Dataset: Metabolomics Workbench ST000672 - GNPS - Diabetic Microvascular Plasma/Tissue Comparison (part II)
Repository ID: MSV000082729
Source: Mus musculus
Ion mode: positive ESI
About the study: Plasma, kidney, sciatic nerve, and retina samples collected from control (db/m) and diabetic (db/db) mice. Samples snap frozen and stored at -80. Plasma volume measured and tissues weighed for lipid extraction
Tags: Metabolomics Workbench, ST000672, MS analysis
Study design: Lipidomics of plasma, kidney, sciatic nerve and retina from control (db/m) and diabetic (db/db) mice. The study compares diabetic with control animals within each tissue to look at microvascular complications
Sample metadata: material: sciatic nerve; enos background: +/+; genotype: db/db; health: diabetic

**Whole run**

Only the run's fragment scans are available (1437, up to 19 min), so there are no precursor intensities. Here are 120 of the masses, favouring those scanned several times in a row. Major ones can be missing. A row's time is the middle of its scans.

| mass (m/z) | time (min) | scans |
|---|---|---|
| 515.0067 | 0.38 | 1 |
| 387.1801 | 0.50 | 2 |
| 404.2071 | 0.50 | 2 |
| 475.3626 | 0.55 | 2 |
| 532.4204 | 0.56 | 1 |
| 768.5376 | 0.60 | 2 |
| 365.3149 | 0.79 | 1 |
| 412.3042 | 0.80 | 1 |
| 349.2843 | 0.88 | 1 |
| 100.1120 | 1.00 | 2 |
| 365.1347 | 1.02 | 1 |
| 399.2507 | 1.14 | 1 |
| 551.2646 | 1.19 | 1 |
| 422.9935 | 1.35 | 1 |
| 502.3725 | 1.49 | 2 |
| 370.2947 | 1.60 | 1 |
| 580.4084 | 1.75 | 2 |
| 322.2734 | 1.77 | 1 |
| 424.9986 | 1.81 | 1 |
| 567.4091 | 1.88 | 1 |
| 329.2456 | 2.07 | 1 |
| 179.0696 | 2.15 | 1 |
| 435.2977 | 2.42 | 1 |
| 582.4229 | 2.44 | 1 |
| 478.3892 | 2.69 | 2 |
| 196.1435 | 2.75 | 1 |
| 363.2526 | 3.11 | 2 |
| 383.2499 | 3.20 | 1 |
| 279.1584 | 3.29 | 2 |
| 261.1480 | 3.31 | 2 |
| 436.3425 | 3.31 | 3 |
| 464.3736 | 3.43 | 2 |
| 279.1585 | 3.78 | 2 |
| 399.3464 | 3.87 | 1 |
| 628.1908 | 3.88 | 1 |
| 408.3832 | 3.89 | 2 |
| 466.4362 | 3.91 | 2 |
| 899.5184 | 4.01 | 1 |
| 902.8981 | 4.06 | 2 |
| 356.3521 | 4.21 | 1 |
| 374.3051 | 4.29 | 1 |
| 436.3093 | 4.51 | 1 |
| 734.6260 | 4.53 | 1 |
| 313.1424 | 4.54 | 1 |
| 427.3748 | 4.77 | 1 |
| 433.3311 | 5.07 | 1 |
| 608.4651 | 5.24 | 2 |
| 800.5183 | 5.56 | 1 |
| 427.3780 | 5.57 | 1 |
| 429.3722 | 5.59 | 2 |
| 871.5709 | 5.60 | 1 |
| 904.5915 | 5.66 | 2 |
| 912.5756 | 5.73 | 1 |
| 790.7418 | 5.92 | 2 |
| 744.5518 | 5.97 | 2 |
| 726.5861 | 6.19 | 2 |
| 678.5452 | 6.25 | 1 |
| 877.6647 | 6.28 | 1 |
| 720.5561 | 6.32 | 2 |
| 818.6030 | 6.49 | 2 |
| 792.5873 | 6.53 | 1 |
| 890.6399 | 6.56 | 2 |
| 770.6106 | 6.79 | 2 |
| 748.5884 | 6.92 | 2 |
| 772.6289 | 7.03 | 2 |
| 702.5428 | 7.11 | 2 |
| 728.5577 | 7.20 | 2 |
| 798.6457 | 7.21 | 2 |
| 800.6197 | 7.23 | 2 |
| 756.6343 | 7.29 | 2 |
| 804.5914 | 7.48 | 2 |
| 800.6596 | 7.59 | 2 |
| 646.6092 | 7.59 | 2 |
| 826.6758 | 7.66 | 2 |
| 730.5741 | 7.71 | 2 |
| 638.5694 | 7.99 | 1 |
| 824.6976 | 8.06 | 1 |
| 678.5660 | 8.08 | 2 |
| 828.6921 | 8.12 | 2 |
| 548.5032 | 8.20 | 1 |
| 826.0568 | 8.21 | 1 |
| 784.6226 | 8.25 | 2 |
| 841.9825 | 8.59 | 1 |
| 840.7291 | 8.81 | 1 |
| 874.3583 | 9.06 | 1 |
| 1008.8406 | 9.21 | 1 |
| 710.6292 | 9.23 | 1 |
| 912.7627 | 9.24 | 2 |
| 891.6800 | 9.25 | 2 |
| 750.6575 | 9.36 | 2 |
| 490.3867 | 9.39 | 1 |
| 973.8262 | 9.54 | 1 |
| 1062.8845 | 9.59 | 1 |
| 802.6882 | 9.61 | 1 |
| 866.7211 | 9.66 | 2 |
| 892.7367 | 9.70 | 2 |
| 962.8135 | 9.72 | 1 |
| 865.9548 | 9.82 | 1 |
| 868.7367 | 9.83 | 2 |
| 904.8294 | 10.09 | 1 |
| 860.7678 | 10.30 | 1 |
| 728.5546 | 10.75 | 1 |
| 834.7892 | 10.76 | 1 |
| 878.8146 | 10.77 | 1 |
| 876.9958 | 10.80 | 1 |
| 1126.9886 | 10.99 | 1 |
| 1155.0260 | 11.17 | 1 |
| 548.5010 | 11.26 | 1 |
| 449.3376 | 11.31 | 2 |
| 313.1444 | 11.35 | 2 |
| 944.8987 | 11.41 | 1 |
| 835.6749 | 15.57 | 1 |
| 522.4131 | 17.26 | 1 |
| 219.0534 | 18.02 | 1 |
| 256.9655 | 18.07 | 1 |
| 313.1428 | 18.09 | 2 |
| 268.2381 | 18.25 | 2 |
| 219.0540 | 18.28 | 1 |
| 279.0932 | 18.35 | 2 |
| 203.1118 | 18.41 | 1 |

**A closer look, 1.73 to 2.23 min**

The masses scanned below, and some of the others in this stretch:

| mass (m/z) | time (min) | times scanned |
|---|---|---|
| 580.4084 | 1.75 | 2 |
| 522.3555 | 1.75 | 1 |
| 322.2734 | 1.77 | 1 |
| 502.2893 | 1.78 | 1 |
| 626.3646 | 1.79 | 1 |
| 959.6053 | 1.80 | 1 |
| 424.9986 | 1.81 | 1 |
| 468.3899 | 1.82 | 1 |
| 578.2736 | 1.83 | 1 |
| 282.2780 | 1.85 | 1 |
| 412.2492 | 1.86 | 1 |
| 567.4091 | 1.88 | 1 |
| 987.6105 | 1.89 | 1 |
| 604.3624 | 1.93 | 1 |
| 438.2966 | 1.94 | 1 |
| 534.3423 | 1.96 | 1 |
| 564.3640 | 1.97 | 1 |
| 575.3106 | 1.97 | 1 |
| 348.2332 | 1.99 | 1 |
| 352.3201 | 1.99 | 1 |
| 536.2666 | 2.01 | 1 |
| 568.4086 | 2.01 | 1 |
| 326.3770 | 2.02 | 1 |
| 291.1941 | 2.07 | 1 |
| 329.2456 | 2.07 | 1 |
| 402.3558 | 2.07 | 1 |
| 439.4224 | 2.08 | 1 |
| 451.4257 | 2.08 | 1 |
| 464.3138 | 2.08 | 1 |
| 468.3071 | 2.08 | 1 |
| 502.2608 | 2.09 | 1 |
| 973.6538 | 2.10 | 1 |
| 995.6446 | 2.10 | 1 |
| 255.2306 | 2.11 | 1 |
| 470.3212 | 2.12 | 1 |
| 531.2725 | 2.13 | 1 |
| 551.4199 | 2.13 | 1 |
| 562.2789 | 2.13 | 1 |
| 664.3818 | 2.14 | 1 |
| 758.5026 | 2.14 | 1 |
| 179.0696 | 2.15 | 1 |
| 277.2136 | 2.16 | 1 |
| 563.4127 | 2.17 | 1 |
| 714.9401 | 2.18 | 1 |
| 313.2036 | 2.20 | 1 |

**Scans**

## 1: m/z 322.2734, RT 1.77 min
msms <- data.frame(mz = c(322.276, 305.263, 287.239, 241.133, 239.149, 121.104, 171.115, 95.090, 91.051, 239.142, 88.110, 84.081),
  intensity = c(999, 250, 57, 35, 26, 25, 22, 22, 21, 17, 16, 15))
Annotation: Ion formula C20H36NO2+; adduct and structure open.

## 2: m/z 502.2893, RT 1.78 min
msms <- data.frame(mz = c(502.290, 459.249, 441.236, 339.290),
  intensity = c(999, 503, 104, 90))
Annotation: C23H46NO7P, seen as [M+Na]+: LPE 18:1. Belongs to lysophosphatidylethanolamine.
Fragment ions:
  m/z 339.290 C21H39O3+
  m/z 441.236 C21H39NaO6P+ loss of C2H7NO
  m/z 459.249 C21H41NaO7P+ loss of C2H5N
  m/z 502.290 C23H46NNaO7P+ precursor

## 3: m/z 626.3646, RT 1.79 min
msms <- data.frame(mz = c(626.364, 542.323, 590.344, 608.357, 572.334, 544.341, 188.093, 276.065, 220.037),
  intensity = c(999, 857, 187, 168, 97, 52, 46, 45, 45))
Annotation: Mass differences fit H2O to 608.357, 2 H2O to 590.344, 3 H2O to 572.334. Formula: undetermined. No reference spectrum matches.

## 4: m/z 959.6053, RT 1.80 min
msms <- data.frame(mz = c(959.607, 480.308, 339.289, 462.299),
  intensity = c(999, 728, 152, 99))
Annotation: Elutes with scan 2, and the two masses fit one molecule, C23H46NO7P, as [M+Na]+ there and [2M+H]+ here. The ion is then C46H93N2O14P2+.
Fragment ions:
  m/z 339.289 C21H39O3+
  m/z 480.308 C23H47NO7P+
  m/z 959.607 C46H93N2O14P2+ precursor

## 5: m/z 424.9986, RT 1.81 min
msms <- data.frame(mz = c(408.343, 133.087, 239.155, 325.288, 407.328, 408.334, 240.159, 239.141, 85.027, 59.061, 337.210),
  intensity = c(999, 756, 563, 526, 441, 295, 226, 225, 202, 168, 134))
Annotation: Low-mass fragments fit 133.087 C6H13O3+, 59.061 C2H7N2+. Commonly read as 133.087 (polyethylene glycol unit), though other structures fit. Formula: undetermined. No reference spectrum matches.

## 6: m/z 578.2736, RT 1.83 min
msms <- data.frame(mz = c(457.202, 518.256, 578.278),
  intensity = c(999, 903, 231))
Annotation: Mass differences fit C2H4O2 to 518.256. Tentative formulas, best first: C33H40NO8+ 0.20. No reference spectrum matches.

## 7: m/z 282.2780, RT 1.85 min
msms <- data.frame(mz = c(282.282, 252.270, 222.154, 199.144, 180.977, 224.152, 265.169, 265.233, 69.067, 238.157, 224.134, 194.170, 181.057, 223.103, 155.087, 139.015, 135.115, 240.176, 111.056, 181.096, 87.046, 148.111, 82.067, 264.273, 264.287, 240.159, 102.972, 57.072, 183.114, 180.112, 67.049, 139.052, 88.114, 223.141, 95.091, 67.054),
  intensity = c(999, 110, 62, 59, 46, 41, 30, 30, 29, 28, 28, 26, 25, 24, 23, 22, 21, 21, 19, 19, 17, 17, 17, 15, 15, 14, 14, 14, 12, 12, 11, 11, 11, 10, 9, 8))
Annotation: Tentative composition C18H36NO+.

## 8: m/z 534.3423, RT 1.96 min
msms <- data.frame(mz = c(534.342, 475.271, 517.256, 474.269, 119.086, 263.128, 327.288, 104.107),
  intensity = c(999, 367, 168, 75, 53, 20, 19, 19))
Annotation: Mass differences fit C3H9N to 475.271. Low-mass fragments fit 119.086 C9H11+, 104.107 C5H14NO+. Formula: undetermined. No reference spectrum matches.

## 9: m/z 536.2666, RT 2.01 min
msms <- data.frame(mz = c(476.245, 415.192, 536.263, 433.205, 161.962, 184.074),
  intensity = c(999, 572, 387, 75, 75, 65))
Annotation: Mass differences fit C2H4O2 to 476.245. Tentative formulas, best first: C28H42NO7S+ 0.16. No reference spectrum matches.

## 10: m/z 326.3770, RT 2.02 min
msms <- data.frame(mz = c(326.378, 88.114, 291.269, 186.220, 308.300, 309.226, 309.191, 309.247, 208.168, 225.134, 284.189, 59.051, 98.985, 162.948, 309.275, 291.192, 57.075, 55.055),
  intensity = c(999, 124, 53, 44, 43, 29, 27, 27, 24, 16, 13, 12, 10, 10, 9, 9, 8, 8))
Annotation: Ion formula C22H48N+; adduct and structure open.

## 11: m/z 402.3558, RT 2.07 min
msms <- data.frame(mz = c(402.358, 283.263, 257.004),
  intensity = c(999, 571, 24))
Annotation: Tentative composition C23H48NO4+. Estimated probability 0.51.
Fragment ions:
  m/z 283.263 C18H35O2+
  m/z 402.358 C23H48NO4+ precursor

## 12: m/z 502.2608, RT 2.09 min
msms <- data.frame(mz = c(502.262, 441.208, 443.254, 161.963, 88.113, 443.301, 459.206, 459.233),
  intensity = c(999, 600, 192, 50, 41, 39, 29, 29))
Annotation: Low-mass fragments fit 88.113 C5H14N+. Tentative formulas, best first: C31H37ClN3O+ 0.11. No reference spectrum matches.

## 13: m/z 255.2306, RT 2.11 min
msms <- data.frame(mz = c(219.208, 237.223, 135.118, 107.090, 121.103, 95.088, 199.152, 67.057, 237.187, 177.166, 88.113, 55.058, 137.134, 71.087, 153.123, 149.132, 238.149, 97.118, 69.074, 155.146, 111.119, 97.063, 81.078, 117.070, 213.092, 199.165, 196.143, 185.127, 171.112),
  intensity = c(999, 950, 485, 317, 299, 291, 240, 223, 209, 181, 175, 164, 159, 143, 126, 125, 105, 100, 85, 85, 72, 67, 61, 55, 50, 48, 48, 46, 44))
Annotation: Formula: undetermined. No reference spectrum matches.

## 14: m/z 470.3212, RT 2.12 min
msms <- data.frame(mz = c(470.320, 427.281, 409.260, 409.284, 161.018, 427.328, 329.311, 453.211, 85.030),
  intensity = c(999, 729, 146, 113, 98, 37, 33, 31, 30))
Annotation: Tentative formulas, best first: C24H44N3O6+ 0.10. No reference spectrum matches.

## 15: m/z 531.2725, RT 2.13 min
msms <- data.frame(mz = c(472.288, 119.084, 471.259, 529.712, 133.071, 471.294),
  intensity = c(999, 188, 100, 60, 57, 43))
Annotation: Tentative composition C33H39O6+. Another ion of the same compound would help confirm this.

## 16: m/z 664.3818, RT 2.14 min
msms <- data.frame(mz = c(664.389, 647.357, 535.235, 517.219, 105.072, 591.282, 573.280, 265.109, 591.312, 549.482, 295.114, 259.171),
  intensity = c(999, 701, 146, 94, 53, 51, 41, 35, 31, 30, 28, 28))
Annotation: Mass differences fit NH3 to 647.357. Formula: undetermined. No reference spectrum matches.

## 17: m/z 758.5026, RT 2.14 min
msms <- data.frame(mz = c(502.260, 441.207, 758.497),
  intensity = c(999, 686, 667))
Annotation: Tentative formulas, best first: C35H72N3O14+ 0.13. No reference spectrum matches.

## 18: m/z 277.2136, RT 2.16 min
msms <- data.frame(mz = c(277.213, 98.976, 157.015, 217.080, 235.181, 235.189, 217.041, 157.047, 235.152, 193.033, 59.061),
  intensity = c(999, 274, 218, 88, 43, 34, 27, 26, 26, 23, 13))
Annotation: Ion formula C16H30NaO2+; adduct and structure open. Another ion of the same compound would help confirm this.

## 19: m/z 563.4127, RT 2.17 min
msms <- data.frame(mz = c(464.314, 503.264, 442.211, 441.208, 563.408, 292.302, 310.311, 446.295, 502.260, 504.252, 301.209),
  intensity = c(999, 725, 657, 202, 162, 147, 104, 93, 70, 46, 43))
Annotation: Tentatively the lipid SM 24:1;O2 (C29H59N2O6P, [M+H]+).

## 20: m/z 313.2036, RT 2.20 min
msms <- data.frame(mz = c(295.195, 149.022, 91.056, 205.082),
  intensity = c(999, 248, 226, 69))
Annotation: Mass differences fit H2O to 295.195. Tentative formulas, best first: C16H30N2O2P+ 0.53. The first would be C16H29N2O2P as [M+H]+. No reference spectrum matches.

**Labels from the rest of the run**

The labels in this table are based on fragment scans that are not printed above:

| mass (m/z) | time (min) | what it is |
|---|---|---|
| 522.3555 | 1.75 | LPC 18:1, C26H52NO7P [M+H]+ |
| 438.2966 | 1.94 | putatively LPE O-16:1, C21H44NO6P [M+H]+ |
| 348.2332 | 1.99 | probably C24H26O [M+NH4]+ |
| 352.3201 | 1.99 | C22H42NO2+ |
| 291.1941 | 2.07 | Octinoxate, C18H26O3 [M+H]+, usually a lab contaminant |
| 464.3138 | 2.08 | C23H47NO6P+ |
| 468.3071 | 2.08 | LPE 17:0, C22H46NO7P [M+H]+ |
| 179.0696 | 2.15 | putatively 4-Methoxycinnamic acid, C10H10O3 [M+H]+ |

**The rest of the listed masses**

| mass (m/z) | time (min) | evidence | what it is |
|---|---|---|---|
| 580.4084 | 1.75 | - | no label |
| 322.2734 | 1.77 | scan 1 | probably C20H36NO2+ |
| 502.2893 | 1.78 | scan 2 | putatively LPE 18:1, C23H46NO7P [M+Na]+ |
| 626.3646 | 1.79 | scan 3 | no label |
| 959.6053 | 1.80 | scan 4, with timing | probably [2M+H]+ of the molecule that gives 502.2893 (putatively LPE 18:1) |
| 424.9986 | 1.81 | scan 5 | no label |
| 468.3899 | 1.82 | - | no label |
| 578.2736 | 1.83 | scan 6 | no label |
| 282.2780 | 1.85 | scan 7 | tentatively C18H36NO+ |
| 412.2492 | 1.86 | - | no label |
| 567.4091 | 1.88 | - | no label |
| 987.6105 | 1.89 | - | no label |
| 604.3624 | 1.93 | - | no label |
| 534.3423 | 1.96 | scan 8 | no label |
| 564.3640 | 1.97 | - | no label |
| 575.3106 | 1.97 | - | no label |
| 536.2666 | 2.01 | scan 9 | no label |
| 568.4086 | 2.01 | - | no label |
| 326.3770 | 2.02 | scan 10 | probably C22H48N+ |
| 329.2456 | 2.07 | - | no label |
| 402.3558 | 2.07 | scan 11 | tentatively C23H48NO4+ |
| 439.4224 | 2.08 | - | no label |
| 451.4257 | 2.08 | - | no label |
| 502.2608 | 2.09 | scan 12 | no label |
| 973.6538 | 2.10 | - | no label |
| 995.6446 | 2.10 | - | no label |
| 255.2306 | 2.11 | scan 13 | no label |
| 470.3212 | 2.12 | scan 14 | no label |
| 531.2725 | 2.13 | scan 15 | tentatively C33H39O6+ |
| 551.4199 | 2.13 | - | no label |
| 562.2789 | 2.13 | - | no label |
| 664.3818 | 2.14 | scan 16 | no label |
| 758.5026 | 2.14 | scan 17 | no label |
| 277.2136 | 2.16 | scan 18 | probably C16H30NaO2+ |
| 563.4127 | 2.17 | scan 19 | tentatively SM 24:1;O2, C29H59N2O6P [M+H]+ |
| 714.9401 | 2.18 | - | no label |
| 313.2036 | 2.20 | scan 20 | no label |

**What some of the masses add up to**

- At 1.78 min, 2 masses probably come from one molecule, putatively LPE 18:1 (C23H46NO7P): 502.2893 [M+Na]+ and 959.6053 [2M+H]+.